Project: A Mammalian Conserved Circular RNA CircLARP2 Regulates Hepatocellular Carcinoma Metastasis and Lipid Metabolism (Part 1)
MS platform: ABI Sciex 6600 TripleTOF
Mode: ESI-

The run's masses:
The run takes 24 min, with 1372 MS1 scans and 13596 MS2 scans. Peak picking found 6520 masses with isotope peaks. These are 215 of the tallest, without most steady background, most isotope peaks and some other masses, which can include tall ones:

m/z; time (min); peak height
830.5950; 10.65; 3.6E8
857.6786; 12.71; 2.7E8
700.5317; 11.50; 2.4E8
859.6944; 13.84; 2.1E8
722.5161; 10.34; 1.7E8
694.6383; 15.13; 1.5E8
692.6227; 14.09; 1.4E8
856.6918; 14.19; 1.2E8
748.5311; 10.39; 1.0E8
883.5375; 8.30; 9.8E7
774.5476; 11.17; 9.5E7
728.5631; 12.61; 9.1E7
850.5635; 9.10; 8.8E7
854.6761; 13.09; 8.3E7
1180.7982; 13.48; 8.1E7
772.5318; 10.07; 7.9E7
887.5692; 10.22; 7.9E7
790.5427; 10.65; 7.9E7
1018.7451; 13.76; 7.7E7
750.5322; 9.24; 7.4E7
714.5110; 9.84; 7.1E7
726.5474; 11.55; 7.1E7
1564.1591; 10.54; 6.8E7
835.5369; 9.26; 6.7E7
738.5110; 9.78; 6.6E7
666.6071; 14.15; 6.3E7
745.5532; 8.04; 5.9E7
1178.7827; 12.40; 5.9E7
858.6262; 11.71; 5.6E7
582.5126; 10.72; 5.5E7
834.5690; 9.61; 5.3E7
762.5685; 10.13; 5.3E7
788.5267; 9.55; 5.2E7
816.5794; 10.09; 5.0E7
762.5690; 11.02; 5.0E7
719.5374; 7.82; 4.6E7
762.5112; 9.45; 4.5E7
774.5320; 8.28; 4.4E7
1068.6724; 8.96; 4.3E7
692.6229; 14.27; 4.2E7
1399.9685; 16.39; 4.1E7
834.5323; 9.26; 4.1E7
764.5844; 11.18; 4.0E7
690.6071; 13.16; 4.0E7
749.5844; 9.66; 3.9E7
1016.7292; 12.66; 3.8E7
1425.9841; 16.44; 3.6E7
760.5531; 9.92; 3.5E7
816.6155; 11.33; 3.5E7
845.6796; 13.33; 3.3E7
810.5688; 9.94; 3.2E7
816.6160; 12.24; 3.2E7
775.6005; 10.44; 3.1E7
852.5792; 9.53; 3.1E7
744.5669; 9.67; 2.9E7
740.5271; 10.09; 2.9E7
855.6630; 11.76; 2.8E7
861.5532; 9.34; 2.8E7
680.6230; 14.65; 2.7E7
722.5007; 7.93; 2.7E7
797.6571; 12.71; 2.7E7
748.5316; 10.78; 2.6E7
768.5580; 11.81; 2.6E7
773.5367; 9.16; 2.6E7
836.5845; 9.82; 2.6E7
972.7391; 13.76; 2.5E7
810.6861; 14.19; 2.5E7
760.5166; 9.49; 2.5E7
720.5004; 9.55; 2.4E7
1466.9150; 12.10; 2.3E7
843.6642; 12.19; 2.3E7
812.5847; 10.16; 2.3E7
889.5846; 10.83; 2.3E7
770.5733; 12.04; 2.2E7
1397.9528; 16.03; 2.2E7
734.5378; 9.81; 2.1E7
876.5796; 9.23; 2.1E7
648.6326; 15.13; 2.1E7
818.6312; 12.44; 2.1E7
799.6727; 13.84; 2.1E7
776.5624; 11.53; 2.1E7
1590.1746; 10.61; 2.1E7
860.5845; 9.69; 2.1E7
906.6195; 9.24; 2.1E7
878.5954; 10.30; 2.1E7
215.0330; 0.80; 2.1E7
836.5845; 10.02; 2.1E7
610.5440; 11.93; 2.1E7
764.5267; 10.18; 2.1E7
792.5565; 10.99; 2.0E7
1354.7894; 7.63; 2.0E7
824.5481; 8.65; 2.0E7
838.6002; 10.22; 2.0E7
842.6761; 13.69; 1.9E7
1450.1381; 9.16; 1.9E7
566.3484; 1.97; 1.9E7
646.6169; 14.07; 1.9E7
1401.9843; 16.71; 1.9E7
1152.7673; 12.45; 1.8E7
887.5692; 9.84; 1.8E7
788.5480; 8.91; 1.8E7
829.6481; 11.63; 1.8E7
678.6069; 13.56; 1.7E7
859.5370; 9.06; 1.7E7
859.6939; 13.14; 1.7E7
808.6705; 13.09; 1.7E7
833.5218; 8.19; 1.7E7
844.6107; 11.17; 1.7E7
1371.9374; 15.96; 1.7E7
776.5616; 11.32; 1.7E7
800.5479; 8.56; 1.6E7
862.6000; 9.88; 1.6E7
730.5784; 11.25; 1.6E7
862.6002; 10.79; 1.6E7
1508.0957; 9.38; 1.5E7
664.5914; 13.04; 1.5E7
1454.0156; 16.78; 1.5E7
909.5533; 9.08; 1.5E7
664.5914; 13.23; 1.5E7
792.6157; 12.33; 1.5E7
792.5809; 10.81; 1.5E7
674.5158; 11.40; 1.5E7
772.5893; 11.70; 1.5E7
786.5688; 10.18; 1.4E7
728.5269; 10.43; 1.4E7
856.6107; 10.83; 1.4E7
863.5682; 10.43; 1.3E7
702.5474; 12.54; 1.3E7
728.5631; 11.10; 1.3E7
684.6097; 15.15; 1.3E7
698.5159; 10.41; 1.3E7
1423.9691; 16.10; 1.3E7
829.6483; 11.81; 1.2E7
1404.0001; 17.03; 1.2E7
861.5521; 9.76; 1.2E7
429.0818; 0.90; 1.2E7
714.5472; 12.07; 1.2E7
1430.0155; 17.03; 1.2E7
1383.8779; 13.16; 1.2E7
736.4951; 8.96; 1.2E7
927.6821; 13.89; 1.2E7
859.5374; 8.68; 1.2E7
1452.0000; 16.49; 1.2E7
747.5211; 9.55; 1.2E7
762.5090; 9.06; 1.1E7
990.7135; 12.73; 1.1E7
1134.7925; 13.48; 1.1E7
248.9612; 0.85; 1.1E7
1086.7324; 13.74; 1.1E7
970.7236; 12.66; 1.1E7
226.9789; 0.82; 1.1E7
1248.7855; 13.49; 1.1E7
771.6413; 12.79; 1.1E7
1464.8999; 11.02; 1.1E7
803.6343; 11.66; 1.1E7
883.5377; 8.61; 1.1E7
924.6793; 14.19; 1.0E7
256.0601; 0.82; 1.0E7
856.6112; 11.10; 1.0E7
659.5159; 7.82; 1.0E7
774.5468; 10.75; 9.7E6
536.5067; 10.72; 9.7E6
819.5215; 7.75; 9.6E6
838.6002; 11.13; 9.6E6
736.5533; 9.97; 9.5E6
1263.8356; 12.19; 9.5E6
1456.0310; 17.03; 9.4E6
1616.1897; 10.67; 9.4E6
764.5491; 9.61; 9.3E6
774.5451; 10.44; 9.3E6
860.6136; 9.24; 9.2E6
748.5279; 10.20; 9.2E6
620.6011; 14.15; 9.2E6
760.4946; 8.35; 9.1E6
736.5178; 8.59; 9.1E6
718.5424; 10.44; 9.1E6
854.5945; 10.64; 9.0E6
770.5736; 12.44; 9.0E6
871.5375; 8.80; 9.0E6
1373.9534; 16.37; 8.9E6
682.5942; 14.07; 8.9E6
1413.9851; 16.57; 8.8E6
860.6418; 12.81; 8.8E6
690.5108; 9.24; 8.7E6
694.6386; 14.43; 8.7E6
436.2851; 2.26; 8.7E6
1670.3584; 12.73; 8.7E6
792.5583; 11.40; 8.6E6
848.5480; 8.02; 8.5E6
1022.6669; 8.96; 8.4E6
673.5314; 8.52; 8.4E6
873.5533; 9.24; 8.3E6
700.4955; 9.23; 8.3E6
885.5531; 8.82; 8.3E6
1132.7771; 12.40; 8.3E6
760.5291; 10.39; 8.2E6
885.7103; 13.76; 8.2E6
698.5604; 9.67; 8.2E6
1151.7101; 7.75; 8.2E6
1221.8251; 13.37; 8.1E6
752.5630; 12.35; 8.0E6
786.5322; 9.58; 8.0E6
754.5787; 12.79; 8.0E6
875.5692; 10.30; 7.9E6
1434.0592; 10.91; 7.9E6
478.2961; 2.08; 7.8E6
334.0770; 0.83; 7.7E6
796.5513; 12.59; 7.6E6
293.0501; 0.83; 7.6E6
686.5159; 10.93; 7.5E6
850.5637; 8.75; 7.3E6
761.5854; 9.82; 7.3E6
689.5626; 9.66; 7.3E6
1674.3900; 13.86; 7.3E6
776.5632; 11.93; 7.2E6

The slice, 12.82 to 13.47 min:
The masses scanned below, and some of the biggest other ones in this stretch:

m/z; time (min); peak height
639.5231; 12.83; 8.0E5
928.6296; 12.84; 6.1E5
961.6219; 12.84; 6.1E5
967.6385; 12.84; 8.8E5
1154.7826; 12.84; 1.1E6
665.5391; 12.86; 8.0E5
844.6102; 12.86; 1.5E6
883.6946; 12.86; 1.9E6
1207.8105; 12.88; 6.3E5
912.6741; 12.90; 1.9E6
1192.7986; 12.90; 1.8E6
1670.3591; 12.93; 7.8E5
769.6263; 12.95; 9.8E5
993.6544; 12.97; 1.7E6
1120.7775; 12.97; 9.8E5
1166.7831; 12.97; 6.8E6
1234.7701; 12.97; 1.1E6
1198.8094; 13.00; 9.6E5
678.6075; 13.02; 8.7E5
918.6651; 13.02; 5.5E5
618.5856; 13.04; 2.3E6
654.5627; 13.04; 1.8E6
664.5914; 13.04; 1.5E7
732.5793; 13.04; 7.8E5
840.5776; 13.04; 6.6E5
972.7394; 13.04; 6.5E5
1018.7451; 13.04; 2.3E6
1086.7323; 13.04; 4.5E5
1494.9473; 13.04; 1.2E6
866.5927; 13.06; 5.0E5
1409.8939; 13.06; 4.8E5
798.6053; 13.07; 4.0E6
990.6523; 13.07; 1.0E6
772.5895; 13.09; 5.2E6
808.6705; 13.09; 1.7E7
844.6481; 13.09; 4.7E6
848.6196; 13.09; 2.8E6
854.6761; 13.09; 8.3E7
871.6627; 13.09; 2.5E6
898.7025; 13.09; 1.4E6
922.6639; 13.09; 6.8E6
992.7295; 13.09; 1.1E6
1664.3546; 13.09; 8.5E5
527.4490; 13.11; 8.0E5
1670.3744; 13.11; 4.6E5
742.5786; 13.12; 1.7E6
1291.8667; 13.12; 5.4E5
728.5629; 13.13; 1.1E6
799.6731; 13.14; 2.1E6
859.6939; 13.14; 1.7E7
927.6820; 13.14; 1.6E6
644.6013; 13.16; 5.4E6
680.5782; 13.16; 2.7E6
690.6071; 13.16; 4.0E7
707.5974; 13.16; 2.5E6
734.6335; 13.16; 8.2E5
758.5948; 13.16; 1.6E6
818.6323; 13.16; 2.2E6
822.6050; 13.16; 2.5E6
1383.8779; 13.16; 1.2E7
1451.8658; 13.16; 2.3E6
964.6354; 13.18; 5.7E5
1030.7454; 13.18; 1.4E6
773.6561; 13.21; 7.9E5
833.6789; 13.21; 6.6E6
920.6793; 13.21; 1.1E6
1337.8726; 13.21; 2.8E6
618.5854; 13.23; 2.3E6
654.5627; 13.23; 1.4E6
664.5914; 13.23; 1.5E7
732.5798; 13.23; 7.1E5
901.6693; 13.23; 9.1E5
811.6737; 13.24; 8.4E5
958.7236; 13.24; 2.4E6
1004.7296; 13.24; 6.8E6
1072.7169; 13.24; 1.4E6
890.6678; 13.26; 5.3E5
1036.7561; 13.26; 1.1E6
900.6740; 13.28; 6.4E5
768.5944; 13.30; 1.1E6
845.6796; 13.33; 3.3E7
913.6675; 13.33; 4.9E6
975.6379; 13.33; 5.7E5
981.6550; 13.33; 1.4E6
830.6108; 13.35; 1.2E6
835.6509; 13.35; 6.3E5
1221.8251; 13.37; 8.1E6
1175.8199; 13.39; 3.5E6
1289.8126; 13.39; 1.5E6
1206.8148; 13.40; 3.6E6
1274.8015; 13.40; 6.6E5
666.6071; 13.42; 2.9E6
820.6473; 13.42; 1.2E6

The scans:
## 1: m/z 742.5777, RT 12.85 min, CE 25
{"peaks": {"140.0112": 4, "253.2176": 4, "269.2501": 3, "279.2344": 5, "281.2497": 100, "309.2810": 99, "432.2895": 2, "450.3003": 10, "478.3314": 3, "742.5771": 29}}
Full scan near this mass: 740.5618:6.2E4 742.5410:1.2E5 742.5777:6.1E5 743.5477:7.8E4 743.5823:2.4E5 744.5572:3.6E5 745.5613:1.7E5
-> Likely formula C42H82NO7P ([M-H]-, ion C42H81NO7P-). Class: Glycerophospholipids.
Assigned peaks:
  742.5771 C42H81NO7P- precursor
  450.3003 C22H45NO6P-
  309.2810 C20H37O2-
  281.2497 C18H33O2-
  279.2344 C18H31O2-

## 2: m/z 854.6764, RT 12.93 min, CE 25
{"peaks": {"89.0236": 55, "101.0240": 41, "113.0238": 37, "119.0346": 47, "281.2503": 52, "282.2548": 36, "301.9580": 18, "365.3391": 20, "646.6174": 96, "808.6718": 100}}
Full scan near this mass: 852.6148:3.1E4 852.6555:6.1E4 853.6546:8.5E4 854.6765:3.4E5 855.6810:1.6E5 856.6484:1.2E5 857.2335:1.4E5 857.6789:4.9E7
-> Ion formula C49H92NO10-; adduct and structure open.
Assigned peaks:
  808.6718 C48H90NO8-
  646.6174 C42H80NO3-
  281.2503 C18H33O2-
  119.0346 C4H7O4-
  101.0240 C4H5O3-

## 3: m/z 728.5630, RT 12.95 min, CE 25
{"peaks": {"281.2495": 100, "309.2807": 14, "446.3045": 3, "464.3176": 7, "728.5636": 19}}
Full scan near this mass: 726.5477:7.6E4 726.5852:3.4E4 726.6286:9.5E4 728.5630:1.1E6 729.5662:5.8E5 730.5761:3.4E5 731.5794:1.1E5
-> Likely formula C41H80NO7P ([M-H]-, ion C41H79NO7P-). Class: Glycerophospholipids.
Assigned peaks:
  728.5636 C41H79NO7P- precursor
  464.3176 C23H47NO6P-
  309.2807 C20H37O2-
  281.2495 C18H33O2-

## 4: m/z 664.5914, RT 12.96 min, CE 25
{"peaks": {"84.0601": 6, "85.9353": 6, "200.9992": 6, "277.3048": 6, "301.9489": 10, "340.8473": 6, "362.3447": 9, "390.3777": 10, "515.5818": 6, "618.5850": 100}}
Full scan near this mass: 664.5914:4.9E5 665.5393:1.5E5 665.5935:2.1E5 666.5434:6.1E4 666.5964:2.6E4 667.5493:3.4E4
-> Ion formula C41H78NO5-; adduct and structure open. Class: Sphingolipids. This ion alone may not settle the call.
Assigned peaks:
  618.5850 C40H76NO3-
  362.3447 C24H44NO-

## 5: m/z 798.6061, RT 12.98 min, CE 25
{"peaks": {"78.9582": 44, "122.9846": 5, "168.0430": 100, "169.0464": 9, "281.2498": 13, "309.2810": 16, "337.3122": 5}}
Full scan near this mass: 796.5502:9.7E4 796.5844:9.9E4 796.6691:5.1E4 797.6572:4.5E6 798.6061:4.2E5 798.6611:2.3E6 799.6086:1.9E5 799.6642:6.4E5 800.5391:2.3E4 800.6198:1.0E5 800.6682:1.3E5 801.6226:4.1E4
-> Likely formula C45H86NO8P ([M-H]-, ion C45H85NO8P-). Class: Glycerophospholipids. This scan alone may not settle the call. The spectrum may be mixed.
Assigned peaks:
  337.3122 C22H41O2-
  309.2810 C20H37O2-
  281.2498 C18H33O2-
  168.0430 C4H11NO4P-

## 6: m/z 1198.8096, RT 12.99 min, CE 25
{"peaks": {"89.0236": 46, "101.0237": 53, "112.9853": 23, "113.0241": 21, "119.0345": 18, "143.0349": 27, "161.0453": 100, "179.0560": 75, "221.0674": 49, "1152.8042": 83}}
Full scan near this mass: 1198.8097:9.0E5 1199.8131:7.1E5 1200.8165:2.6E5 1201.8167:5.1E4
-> Ion formula probably C61H116NO21-.
Assigned peaks:
  1152.8042 C60H114NO19-
  221.0674 C8H13O7-
  179.0560 C6H11O6-
  161.0453 C6H9O5-
  143.0349 C6H7O4-
  119.0345 C4H7O4-
  113.0241 C5H5O3-

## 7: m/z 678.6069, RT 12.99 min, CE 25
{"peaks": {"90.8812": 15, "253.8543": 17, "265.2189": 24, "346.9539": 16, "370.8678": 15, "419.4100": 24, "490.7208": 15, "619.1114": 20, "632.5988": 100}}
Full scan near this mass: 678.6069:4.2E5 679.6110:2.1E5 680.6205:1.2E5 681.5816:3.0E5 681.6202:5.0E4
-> Ion formula C42H80NO5-; adduct and structure open.

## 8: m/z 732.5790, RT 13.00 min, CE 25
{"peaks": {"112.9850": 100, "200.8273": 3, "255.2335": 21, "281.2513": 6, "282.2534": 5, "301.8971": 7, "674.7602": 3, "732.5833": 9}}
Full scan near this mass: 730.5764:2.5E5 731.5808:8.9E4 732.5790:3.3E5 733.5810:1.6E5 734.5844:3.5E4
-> Appears at about the same time as scan 4, and together they fit one molecule, C40H77NO3, as [M+HCOO]- there and [M+HCOO+HCOONa]- here. From this scan alone: [M+CF3COO]- of Cer 40:2;O2, C40H77NO3. This ion alone may not settle the call.
Assigned peaks:
  732.5833 C42H77F3NO5- precursor
  255.2335 C16H31O2-
  112.9850 C2F3O2-

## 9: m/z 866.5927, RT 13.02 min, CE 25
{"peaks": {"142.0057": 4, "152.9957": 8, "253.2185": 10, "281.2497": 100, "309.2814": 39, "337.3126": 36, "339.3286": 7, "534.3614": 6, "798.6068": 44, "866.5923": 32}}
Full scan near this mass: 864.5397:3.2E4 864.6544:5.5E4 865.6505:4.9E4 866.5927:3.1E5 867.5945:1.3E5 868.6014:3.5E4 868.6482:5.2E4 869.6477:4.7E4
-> Elutes with scan 5, and together they fit one molecule, C45H86NO8P, as [M-H]- there and [M-H+HCOONa]- here. Tentatively the lipid PE 40:2 (C45H86NO8P, [M-H+HCOONa]-). This ion alone may not settle the call.
Assigned peaks:
  866.5923 C46H86NNaO10P- precursor
  798.6068 C45H85NO8P-
  339.3286 C22H43O2-
  337.3126 C22H41O2-
  309.2814 C20H37O2-
  281.2497 C18H33O2-
  253.2185 C16H29O2-

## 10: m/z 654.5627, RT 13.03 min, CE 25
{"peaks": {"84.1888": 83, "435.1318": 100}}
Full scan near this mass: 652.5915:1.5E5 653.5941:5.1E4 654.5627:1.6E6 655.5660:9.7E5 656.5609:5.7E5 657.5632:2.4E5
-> Appears at about the same time as scan 8, and the two masses fit one molecule, C40H77NO3, as [M+CF3COO]- there and [M+Cl]- here. That would make the ion C40H77ClNO3-.

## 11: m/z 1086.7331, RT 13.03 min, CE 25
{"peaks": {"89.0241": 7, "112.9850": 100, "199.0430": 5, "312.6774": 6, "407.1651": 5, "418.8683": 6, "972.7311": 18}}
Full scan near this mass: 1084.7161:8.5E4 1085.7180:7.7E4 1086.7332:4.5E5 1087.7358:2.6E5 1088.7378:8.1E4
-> Ion formula C56H105NNaO17-; adduct and structure open. This ion alone may not settle the call.

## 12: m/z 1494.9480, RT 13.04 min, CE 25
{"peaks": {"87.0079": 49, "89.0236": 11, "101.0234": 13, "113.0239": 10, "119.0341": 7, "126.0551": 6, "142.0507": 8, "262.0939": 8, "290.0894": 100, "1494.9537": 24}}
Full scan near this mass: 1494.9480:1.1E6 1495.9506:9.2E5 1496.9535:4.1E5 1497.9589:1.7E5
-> Tentatively GM2 d20:1/24:0, CCCCCCCCCCCCCCCC=CC(O)C(COC1OC(CO)C(OC2OC(CO)C(OC3OC(CO)C(O)C(O)C3NC(C)=O)C(OC3(C(=O)O)CC(O)C(NC(C)=O)C(C(O)C(O)CO)O3)C2O)C(O)C1O)NC(=O)CCCCCCCCCCCCCCCCCCCCCCC or a related isomer (C75H137N3O26, [M-H]-).
Assigned peaks:
  1494.9537 C75H136N3O26- precursor
  290.0894 C11H16NO8-
  262.0939 C10H16NO7-
  142.0507 C6H8NO3-
  113.0239 C5H5O3-

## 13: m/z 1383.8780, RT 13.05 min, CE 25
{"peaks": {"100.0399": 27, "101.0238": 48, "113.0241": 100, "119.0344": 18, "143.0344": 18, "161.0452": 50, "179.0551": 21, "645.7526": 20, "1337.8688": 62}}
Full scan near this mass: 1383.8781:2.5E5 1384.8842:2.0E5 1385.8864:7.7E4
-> Ion formula C69H127N2O25-; adduct and structure open. Class: Sphingolipids.
Assigned peaks:
  1337.8688 C68H125N2O23-
  161.0452 C6H9O5-
  119.0344 C4H7O4-
  113.0241 C5H5O3-
  101.0238 C4H5O3-
  100.0399 C4H6NO2-

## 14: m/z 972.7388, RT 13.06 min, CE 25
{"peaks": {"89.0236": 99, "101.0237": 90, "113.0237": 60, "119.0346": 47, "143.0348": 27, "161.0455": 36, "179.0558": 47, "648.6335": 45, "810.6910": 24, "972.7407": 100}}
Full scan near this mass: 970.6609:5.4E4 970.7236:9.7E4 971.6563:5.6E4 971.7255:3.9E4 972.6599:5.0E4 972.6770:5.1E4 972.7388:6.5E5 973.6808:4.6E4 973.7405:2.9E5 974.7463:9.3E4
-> Ion formula C54H102NO13-; adduct and structure open.

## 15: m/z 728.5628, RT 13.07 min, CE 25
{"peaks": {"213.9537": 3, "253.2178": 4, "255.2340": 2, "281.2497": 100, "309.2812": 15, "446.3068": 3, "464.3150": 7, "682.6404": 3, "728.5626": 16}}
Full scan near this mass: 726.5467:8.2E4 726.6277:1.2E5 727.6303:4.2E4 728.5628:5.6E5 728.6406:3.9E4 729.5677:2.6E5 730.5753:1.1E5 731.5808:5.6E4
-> Likely formula C41H80NO7P ([M-H]-, ion C41H79NO7P-). Class: Glycerophospholipids.
Assigned peaks:
  728.5626 C41H79NO7P- precursor
  464.3150 C23H47NO6P-
  309.2812 C20H37O2-
  281.2497 C18H33O2-

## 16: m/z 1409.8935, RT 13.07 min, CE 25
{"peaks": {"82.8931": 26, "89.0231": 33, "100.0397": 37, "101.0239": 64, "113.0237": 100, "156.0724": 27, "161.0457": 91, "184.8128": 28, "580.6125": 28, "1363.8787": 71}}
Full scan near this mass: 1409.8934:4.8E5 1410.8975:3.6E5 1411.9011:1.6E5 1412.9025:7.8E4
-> Ion formula probably C71H129N2O25-.

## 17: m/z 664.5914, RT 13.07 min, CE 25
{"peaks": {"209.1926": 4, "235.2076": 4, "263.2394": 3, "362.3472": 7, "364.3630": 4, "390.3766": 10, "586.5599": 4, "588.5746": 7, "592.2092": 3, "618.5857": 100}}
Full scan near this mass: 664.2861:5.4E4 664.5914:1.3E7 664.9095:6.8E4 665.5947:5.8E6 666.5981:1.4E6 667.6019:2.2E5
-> Elutes with scan 8, and together they fit one molecule, C40H77NO3, as [M+CF3COO]- there and [M+HCOO]- here. So this ion is probably C41H78NO5-.
Assigned peaks:
  618.5857 C40H76NO3-
  588.5746 C39H74NO2-
  390.3766 C26H48NO-
  235.2076 C16H27O-
  209.1926 C14H25O-

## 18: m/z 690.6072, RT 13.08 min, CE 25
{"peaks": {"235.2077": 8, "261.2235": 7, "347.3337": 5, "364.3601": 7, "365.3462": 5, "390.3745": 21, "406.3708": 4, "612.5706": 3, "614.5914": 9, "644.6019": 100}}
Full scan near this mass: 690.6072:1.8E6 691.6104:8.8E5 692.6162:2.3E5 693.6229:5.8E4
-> Ion formula C43H80NO5-; adduct and structure open.
Assigned peaks:
  644.6019 C42H78NO3-
  614.5914 C41H76NO2-
  406.3708 C26H48NO2-
  390.3745 C26H48NO-
  364.3601 C24H46NO-
  347.3337 C24H43O-
  261.2235 C18H29O-
  235.2077 C16H27O-

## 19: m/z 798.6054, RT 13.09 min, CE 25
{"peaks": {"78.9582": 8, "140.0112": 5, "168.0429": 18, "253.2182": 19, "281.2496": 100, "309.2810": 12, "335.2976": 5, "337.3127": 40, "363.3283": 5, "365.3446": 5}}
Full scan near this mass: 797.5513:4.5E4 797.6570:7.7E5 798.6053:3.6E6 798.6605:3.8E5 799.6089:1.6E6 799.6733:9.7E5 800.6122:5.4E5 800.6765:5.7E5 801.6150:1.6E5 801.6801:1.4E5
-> Comes out with scan 9, and the two masses fit one molecule, C45H86NO8P, as [M-H+HCOONa]- there and [M-H]- here. Level 3: PE 18:1_22:1 | C45H86NO8P | [M-H]-.
Assigned peaks:
  365.3446 C24H45O2-
  363.3283 C24H43O2-
  337.3127 C22H41O2-
  335.2976 C22H39O2-
  309.2810 C20H37O2-
  281.2496 C18H33O2-
  253.2182 C16H29O2-
  168.0429 C4H11NO4P-

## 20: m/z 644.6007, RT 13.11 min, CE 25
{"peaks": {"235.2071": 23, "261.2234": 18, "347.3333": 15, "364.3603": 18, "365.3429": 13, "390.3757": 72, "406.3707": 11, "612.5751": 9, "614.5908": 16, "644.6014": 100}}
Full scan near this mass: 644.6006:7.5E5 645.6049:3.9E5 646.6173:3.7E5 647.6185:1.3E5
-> Comes out with scan 18, and the two masses fit one molecule, C42H79NO3, as [M+HCOO]- there and [M-H]- here. So this ion is probably C42H78NO3-.
Assigned peaks:
  644.6014 C42H78NO3- precursor
  614.5908 C41H76NO2-
  612.5751 C41H74NO2-
  406.3707 C26H48NO2-
  390.3757 C26H48NO-
  365.3429 C24H45O2-
  364.3603 C24H46NO-
  347.3333 C24H43O-
  261.2234 C18H29O-
  235.2071 C16H27O-

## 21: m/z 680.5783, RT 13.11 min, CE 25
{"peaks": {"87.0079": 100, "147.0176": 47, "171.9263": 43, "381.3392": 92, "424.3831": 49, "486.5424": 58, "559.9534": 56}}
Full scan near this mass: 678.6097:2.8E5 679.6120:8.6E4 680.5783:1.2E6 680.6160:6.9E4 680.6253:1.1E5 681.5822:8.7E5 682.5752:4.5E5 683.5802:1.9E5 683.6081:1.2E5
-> Appears at about the same time as scan 18, and together they fit one molecule, C42H79NO3, as [M+HCOO]- there and [M+Cl]- here. That would make the ion C42H79ClNO3-.

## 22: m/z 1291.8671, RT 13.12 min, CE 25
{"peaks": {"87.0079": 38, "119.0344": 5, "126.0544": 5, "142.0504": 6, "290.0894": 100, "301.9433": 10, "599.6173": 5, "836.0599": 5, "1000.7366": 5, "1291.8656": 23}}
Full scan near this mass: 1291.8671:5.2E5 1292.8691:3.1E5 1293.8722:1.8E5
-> Likely formula C67H124N2O21 ([M-H]-, ion C67H123N2O21-).
Assigned peaks:
  1291.8656 C67H123N2O21- precursor
  1000.7366 C55H102NO14-
  290.0894 C11H16NO8-
  119.0344 C4H7O4-
Structure candidates for C67H124N2O21 [M-H]-, most likely first:
  GM3 d18:1/26:0, CCCCCCCCCCCCCC=CC(O)C(COC1OC(CO)C(OC2OC(CO)C(O)C(OC3(C(=O)O)CC(O)C(NC(C)=O)C(C(O)C(O)CO)O3)C2O)C(O)C1O)NC(=O)CCCCCCCCCCCCCCCCCCCCCCCCC, p=0.19
  GM3 d20:1/24:0, CCCCCCCCCCCCCCCC=CC(O)C(COC1OC(CO)C(OC2OC(CO)C(O)C(OC3(C(=O)O)CC(O)C(NC(C)=O)C(C(O)C(O)CO)O3)C2O)C(O)C1O)NC(=O)CCCCCCCCCCCCCCCCCCCCCCC, p=0.09
  CCCCCCCCCCCCC=CC(O)C(COC1OC(CO)C(OC2OC(CO)C(O)C(OC3(C(=O)O)CC(O)C(NC(C)=O)C(C(O)C(O)CO)O3)C2O)C(O)C1O)NC(=O)CCCCCCCCCCCCCCCCCCCCCCCCCC, p=0.04
  CCCCCCCCCCCCCCCCCCCCCCCC=CC(O)C(COC1OC(CO)C(OC2OC(CO)C(O)C(OC3(C(=O)O)CC(O)C(NC(C)=O)C(C(O)C(O)CO)O3)C2O)C(O)C1O)NC(=O)CCCCCCCCCCCCCCC, p=0.03
  other, p=0.65

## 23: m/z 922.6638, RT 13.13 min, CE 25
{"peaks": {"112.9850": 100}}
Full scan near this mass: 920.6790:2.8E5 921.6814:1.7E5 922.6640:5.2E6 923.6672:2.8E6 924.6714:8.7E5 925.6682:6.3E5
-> Comes out with scan 2, and the two masses fit one molecule, C48H91NO8, as [M+HCOO]- there and [M+HCOO+HCOONa]- here. From this scan alone: Ion formula probably C50H91F3NO10-. This ion alone may not settle the call.

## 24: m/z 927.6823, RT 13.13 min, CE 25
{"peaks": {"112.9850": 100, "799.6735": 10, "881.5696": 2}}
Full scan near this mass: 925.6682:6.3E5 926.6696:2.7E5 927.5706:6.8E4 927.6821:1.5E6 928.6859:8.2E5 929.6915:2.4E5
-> Ion formula C49H97N2NaO10P-; adduct and structure open. This ion alone may not settle the call.

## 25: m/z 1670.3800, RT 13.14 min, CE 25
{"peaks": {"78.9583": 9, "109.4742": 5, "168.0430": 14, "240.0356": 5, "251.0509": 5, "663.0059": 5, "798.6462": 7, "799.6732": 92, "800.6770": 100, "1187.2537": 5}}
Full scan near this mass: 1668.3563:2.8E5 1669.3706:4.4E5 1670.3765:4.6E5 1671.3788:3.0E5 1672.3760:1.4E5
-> Ion formula probably C100H185N2O16-. This ion alone may not settle the call. Much of the strong signal is not assigned to this ion.

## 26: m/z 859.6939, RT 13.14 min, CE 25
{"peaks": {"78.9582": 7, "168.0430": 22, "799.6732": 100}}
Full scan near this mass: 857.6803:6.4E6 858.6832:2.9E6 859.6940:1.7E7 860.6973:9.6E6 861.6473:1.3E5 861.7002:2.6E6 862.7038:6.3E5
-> Likely formula C47H95N2O6P ([M+HCOO]-, ion C48H96N2O8P-).
Assigned peaks:
  799.6732 C46H92N2O6P-
  168.0430 C4H11NO4P-

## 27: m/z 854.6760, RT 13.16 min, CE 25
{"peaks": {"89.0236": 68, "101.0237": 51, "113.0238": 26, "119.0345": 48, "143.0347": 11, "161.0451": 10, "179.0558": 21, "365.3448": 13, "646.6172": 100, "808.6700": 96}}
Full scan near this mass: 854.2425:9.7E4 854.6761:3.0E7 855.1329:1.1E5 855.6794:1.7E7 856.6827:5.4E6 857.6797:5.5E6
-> Ion formula C49H92NO10-; adduct and structure open.
Assigned peaks:
  808.6700 C48H90NO8-
  646.6172 C42H80NO3-
  179.0558 C6H11O6-
  143.0347 C6H7O4-
  119.0345 C4H7O4-

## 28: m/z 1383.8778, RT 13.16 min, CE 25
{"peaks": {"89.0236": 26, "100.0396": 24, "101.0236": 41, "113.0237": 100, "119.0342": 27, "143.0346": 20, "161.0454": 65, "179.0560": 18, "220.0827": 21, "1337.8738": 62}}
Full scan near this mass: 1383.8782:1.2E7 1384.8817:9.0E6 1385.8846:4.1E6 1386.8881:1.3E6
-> Ion formula C69H127N2O25-; adduct and structure open.

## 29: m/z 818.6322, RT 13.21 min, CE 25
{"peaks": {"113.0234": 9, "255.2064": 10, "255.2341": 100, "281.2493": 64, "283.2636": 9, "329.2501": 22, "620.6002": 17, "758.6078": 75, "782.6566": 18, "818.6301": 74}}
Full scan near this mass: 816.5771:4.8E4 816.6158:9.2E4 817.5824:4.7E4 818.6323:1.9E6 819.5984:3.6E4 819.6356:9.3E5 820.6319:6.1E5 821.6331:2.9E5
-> Tentatively the lipid PC O-36:1 (C44H88NO7P, [M+HCOO]-).
Assigned peaks:
  818.6301 C45H89NO9P- precursor
  758.6078 C43H85NO7P-
  620.6002 C40H78NO3-
  329.2501 C22H33O2-
  281.2493 C18H33O2-
  255.2341 C16H31O2-

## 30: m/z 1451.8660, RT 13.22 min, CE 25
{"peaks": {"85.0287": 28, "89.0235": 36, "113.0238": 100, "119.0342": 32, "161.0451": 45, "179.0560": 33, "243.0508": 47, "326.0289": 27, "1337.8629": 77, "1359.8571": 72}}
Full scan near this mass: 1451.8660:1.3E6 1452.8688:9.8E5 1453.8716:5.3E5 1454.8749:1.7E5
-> Ion formula probably C70H128N2NaO27-. This ion alone may not settle the call.

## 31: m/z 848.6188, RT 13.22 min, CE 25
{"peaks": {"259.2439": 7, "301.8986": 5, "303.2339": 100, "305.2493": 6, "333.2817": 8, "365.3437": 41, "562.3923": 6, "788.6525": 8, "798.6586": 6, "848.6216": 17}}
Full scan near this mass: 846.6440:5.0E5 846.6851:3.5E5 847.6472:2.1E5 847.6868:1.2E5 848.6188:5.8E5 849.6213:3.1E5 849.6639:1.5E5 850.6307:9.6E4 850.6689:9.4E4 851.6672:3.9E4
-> Level 3: PE 20:4_24:1 | C49H88NO8P | [M-H]-.
Assigned peaks:
  848.6216 C49H87NO8P- precursor
  365.3437 C24H45O2-
  333.2817 C22H37O2-
  305.2493 C20H33O2-
  303.2339 C20H31O2-
  259.2439 C19H31-

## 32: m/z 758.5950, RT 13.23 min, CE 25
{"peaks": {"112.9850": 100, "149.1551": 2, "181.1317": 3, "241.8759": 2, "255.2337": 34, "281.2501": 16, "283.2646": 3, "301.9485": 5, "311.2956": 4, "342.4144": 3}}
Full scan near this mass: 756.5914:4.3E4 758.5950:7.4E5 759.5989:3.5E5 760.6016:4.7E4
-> Elutes with scan 18, and together they fit one molecule, C42H79NO3, as [M+HCOO]- there and [M+HCOO+HCOONa]- here. So this ion is probably C44H81NNaO7-.

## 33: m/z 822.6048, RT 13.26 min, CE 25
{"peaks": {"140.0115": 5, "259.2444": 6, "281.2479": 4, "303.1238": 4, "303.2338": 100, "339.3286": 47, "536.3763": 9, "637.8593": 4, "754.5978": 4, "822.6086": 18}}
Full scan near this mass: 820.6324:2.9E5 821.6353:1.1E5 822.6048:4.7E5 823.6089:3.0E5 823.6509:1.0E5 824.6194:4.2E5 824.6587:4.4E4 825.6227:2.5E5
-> Level 3: PE 20:4_22:0 | C47H86NO8P | [M-H]-. Double-bond positions are not determined.
Assigned peaks:
  822.6086 C47H85NO8P- precursor
  339.3286 C22H43O2-
  303.2338 C20H31O2-
  259.2444 C19H31-
  140.0115 C2H7NO4P-

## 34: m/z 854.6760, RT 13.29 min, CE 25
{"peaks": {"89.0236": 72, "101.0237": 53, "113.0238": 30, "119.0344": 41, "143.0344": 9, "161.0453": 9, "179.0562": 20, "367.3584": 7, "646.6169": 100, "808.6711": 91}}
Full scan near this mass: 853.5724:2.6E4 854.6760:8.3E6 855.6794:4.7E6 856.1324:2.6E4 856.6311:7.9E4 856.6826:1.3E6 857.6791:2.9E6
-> Ion formula C49H92NO10-; adduct and structure open.
Assigned peaks:
  808.6711 C48H90NO8-
  646.6169 C42H80NO3-
  367.3584 C24H47O2-
  179.0562 C6H11O6-
  161.0453 C6H9O5-

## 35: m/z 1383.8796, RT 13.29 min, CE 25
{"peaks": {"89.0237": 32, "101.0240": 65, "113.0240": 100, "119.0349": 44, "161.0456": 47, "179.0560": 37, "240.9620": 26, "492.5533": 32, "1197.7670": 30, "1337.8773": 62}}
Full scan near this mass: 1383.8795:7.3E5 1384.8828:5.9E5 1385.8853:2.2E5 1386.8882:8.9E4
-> Ion formula C69H127N2O25-; adduct and structure open. Class: Sphingolipids.
Assigned peaks:
  1197.7670 C60H111NO22-•
  492.5533 C34H70N-
  179.0560 C6H11O6-
  161.0456 C6H9O5-
  119.0349 C4H7O4-
  113.0240 C5H5O3-
  101.0240 C4H5O3-

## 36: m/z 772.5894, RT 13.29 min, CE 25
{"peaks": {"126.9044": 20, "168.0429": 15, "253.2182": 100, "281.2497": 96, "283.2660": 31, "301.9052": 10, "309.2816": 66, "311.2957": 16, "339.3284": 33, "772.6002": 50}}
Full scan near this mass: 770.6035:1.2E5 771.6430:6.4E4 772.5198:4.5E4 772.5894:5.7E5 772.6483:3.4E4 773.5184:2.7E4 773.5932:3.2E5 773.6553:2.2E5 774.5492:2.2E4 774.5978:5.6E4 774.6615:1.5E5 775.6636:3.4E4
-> phosphatidylethanolamine; PE 38:1; C43H84NO8P; [M-H]-. Only the total of carbons and double bonds is known.
Assigned peaks:
  339.3284 C22H43O2-
  311.2957 C20H39O2-
  309.2816 C20H37O2-
  283.2660 C18H35O2-
  281.2497 C18H33O2-
  253.2182 C16H29O2-
  168.0429 C4H11NO4P-

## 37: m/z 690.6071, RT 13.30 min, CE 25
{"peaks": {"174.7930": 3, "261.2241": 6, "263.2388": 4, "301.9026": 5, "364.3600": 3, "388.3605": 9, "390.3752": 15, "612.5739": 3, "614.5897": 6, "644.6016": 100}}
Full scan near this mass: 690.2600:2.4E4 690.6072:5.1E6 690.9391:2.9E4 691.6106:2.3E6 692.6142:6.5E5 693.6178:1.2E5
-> Ion formula C43H80NO5-; adduct and structure open.
Assigned peaks:
  644.6016 C42H78NO3-
  614.5897 C41H76NO2-
  390.3752 C26H48NO-
  388.3605 C26H46NO-
  261.2241 C18H29O-

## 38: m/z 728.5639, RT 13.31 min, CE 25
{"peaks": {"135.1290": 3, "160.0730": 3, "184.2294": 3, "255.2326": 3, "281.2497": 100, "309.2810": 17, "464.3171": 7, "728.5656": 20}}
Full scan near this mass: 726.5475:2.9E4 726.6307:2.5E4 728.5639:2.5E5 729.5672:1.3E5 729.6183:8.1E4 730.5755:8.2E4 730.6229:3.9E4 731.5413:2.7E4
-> Likely formula C41H80NO7P ([M-H]-, ion C41H79NO7P-). Class: Glycerophospholipids.
Assigned peaks:
  728.5656 C41H79NO7P- precursor
  464.3171 C23H47NO6P-
  309.2810 C20H37O2-
  281.2497 C18H33O2-

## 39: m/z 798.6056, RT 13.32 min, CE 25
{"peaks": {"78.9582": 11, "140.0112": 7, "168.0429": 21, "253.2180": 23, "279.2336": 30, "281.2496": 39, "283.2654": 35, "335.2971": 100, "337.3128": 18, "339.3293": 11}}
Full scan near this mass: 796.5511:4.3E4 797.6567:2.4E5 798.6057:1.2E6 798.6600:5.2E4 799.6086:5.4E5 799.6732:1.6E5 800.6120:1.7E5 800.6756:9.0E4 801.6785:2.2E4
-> This mass peaks at the same time as that of scan 9, and together they fit one molecule, C45H86NO8P, as [M-H+HCOONa]- there and [M-H]- here. Fragments are those of a phosphatidylethanolamine. Mass fits PE 40:2, C45H86NO8P, as [M-H]-. Only the total of carbons and double bonds is known.
Assigned peaks:
  337.3128 C22H41O2-
  335.2971 C22H39O2-
  283.2654 C18H35O2-
  281.2496 C18H33O2-
  279.2336 C18H31O2-
  253.2180 C16H29O2-
  168.0429 C4H11NO4P-

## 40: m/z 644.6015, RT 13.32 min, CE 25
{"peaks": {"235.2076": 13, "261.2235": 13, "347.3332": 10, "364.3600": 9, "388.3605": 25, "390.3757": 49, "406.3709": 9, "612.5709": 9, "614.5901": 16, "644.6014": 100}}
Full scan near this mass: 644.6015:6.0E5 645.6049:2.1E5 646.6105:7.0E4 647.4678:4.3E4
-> This mass peaks at the same time as that of scan 18, and the two masses fit one molecule, C42H79NO3, as [M+HCOO]- there and [M-H]- here. So this ion is probably C42H78NO3-.
Assigned peaks:
  644.6014 C42H78NO3- precursor
  614.5901 C41H76NO2-
  406.3709 C26H48NO2-
  390.3757 C26H48NO-
  388.3605 C26H46NO-
  364.3600 C24H46NO-
  347.3332 C24H43O-
  261.2235 C18H29O-
  235.2076 C16H27O-

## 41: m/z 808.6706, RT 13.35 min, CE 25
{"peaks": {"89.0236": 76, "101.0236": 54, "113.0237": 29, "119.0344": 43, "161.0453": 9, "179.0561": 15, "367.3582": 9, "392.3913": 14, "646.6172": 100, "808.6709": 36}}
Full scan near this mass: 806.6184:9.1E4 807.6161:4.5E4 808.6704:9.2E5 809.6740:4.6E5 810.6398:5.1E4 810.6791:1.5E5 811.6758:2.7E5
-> This mass peaks at the same time as that of scan 2, and together they fit one molecule, C48H91NO8, as [M+HCOO]- there and [M-H]- here. [M-H]- of HexCer 42:2;O2, C48H91NO8.
Assigned peaks:
  808.6709 C48H90NO8- precursor
  646.6172 C42H80NO3-
  392.3913 C26H50NO-
  179.0561 C6H11O6-
  161.0453 C6H9O5-
  119.0344 C4H7O4-

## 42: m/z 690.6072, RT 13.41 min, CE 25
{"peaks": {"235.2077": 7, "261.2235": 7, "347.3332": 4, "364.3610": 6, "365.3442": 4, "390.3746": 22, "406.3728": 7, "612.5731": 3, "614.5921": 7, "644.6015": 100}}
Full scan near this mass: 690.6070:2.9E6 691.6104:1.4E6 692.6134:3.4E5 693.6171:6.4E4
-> Ion formula C43H80NO5-; adduct and structure open.
Assigned peaks:
  644.6015 C42H78NO3-
  390.3746 C26H48NO-
  347.3332 C24H43O-
  261.2235 C18H29O-
  235.2077 C16H27O-

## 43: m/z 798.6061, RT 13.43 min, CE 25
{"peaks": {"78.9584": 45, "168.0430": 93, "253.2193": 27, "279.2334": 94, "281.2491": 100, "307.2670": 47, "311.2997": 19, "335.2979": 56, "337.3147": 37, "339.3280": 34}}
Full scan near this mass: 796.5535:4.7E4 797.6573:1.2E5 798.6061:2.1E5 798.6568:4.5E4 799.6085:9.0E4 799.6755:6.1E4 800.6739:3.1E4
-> This mass peaks at the same time as that of scan 9, and together they fit one molecule, C45H86NO8P, as [M-H+HCOONa]- there and [M-H]- here. That would make the ion C45H85NO8P-.
Assigned peaks:
  339.3280 C22H43O2-
  281.2491 C18H33O2-
  279.2334 C18H31O2-
  168.0430 C4H11NO4P-
  78.9584 O3P-

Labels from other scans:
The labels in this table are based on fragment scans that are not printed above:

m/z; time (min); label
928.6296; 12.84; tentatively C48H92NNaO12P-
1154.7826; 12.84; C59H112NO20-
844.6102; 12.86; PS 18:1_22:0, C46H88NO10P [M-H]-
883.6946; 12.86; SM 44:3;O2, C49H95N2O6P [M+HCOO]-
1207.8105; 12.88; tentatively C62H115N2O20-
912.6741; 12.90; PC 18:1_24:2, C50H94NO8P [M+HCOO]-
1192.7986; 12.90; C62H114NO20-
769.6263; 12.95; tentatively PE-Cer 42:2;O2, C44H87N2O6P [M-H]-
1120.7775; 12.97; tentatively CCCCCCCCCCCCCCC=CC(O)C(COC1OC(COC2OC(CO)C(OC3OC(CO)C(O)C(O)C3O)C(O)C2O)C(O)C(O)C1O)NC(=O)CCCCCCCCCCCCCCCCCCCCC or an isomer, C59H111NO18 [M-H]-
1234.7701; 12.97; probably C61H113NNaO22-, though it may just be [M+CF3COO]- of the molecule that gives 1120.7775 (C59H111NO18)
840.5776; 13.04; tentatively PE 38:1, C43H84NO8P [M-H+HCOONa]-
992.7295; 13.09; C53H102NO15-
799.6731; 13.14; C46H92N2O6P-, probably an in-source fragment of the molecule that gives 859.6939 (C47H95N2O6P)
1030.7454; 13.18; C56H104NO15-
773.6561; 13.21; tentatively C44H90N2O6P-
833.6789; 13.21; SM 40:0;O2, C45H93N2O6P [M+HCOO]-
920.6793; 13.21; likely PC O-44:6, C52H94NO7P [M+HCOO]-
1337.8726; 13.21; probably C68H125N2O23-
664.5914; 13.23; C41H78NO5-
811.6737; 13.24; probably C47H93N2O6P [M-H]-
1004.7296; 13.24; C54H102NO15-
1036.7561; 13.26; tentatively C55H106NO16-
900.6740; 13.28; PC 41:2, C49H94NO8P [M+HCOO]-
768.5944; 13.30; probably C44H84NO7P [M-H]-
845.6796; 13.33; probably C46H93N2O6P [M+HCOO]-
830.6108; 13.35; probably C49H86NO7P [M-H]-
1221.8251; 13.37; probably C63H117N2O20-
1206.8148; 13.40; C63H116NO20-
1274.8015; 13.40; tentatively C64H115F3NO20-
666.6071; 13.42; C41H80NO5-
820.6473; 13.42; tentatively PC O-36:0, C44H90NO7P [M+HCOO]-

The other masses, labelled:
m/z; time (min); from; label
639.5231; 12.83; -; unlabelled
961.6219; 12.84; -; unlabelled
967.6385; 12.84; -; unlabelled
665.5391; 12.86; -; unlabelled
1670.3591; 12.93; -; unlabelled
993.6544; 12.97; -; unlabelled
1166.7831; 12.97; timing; probably [M+HCOO]- of the molecule that gives 1120.7775 (C59H111NO18)
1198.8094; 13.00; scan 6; tentatively C61H116NO21-
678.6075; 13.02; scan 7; probably C42H80NO5-
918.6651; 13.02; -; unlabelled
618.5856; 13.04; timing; probably [M-H]- of the molecule that gives 732.5793 (likely Cer 40:2;O2)
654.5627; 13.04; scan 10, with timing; probably [M+Cl]- of the molecule that gives 732.5793 (likely Cer 40:2;O2)
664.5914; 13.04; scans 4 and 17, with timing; probably [M+HCOO]- of the molecule that gives 732.5793 (likely Cer 40:2;O2)
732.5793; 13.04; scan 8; likely Cer 40:2;O2, C40H77NO3 [M+CF3COO]-
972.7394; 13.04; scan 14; probably C54H102NO13-, which with 1018.7451 fits [M-H]- of C54H103NO13
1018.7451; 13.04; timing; probably [M+HCOO]- of the molecule that gives 972.7394 (C54H103NO13)
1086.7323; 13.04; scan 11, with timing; probably C56H105NNaO17-, though it may just be [M+CF3COO]- of the molecule that gives 972.7394 (C54H103NO13)
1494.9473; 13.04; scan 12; tentatively GM2 d20:1/24:0 or an isomer, C75H137N3O26 [M-H]-
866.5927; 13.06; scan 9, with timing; probably [M-H+HCOONa]- of the molecule that gives 798.6053 (PE 18:1_22:1)
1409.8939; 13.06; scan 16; tentatively C71H129N2O25-
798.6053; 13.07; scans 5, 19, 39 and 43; PE 18:1_22:1, C45H86NO8P [M-H]-
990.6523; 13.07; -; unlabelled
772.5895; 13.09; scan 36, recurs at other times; PE 38:1, C43H84NO8P [M-H]- (perhaps background, or a peak's tail)
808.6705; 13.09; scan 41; HexCer 42:2;O2, C48H91NO8 [M-H]-
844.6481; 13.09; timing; probably [M+Cl]- of the molecule that gives 808.6705 (HexCer 42:2;O2)
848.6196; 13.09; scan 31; PE 20:4_24:1, C49H88NO8P [M-H]-
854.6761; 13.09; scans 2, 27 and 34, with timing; probably [M+HCOO]- of the molecule that gives 808.6705 (HexCer 42:2;O2)
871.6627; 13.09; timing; probably [M+NO3]- of the molecule that gives 808.6705 (HexCer 42:2;O2)
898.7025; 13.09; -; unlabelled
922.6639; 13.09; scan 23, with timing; probably [M+CF3COO]- of the molecule that gives 808.6705 (HexCer 42:2;O2)
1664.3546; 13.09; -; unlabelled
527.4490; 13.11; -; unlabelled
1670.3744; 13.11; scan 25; tentatively C100H185N2O16- (the spectrum may be mixed)
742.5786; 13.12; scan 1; probably C42H82NO7P [M-H]-
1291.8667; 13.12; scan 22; probably C67H124N2O21 [M-H]-
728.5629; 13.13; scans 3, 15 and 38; probably C41H80NO7P [M-H]-
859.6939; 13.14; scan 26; probably C47H95N2O6P [M+HCOO]-
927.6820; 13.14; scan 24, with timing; probably [M+HCOO+HCOONa]- of the molecule that gives 859.6939 (C47H95N2O6P)
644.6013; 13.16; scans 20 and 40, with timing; probably [M-H]- of the molecule that gives 690.6071 (C42H79NO3)
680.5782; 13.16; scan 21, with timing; probably [M+Cl]- of the molecule that gives 690.6071 (C42H79NO3)
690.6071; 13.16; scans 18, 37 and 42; C43H80NO5-, which with 644.6013, 680.5782, 707.5974 and 758.5948 fits [M+HCOO]- of C42H79NO3
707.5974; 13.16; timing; probably [M+NO3]- of the molecule that gives 690.6071 (C42H79NO3)
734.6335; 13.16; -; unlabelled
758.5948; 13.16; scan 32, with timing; probably [M+HCOO+HCOONa]- of the molecule that gives 690.6071 (C42H79NO3)
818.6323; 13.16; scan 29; tentatively PC O-36:1, C44H88NO7P [M+HCOO]-
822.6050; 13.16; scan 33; PE 20:4_22:0, C47H86NO8P [M-H]-
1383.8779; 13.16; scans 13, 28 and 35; C69H127N2O25-
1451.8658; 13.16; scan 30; tentatively C70H128N2NaO27-
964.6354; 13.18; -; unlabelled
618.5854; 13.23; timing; probably [M-H]- of the molecule that gives 664.5914 (C40H77NO3)
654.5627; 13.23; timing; probably [M+Cl]- of the molecule that gives 664.5914 (C40H77NO3)
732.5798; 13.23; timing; probably [M+HCOO+HCOONa]- of the molecule that gives 664.5914 (C40H77NO3)
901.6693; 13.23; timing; probably [M+HCOO+HCOONa]- of the molecule that gives 833.6789 (SM 40:0;O2)
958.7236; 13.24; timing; probably [M-H]- of the molecule that gives 1004.7296 (C53H101NO13)
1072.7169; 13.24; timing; probably [M+HCOO+HCOONa]- of the molecule that gives 1004.7296 (C53H101NO13)
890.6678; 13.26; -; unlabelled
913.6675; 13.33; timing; probably [M+HCOO+HCOONa]- of the molecule that gives 845.6796 (C46H93N2O6P)
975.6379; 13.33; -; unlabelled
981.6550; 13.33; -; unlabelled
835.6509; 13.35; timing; probably [M+Cl]- of the molecule that gives 845.6796 (C46H93N2O6P)
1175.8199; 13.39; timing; probably [M-H]- of the molecule that gives 1221.8251 (C62H116N2O18)
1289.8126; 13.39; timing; probably [M+HCOO+HCOONa]- of the molecule that gives 1221.8251 (C62H116N2O18)

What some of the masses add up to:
- At 12.97 min, 2 masses probably come from one molecule, tentatively CCCCCCCCCCCCCCC=CC(O)C(COC1OC(COC2OC(CO)C(OC3OC(CO)C(O)C(O)C3O)C(O)C2O)C(O)C(O)C1O)NC(=O)CCCCCCCCCCCCCCCCCCCCC or an isomer (C59H111NO18): 1120.7775 [M-H]- and 1166.7831 [M+HCOO]-.
- At 13.04 min, 4 masses probably come from one molecule, likely Cer 40:2;O2 (C40H77NO3): 732.5793 [M+CF3COO]-, 618.5856 [M-H]-, 664.5914 [M+HCOO]- and 654.5627 [M+Cl]-.
- At 13.04 min, 2 masses probably come from one molecule, C54H103NO13: 972.7394 [M-H]- and 1018.7451 [M+HCOO]-.
- At 13.07 min, 2 masses probably come from one molecule, PE 18:1_22:1 (C45H86NO8P): 798.6053 [M-H]- and 866.5927 [M-H+HCOONa]-.
- At 13.09 min, 5 masses probably come from one molecule, HexCer 42:2;O2 (C48H91NO8): 808.6705 [M-H]-, 854.6761 [M+HCOO]-, 844.6481 [M+Cl]-, 871.6627 [M+NO3]- and 922.6639 [M+CF3COO]-.
- At 13.14 min, 3 masses probably come from one molecule, C47H95N2O6P: 859.6939 [M+HCOO]-, 927.6820 [M+HCOO+HCOONa]- and 799.6731 fragment.
- At 13.16 min, 5 masses probably come from one molecule, C42H79NO3: 690.6071 [M+HCOO]-, 644.6013 [M-H]-, 680.5782 [M+Cl]-, 707.5974 [M+NO3]- and 758.5948 [M+HCOO+HCOONa]-.
- At 13.21 min, 2 masses probably come from one molecule, SM 40:0;O2 (C45H93N2O6P): 833.6789 [M+HCOO]- and 901.6693 [M+HCOO+HCOONa]-.
- At 13.23 min, 4 masses probably come from one molecule, C40H77NO3: 664.5914 [M+HCOO]-, 618.5854 [M-H]-, 654.5627 [M+Cl]- and 732.5798 [M+HCOO+HCOONa]-.
- At 13.24 min, 3 masses probably come from one molecule, C53H101NO13: 1004.7296 [M+HCOO]-, 958.7236 [M-H]- and 1072.7169 [M+HCOO+HCOONa]-.
- At 13.33 min, 3 masses probably come from one molecule, C46H93N2O6P: 845.6796 [M+HCOO]-, 835.6509 [M+Cl]- and 913.6675 [M+HCOO+HCOONa]-.
- At 13.37 min, 3 masses probably come from one molecule, C62H116N2O18: 1221.8251 [M+HCOO]-, 1175.8199 [M-H]- and 1289.8126 [M+HCOO+HCOONa]-.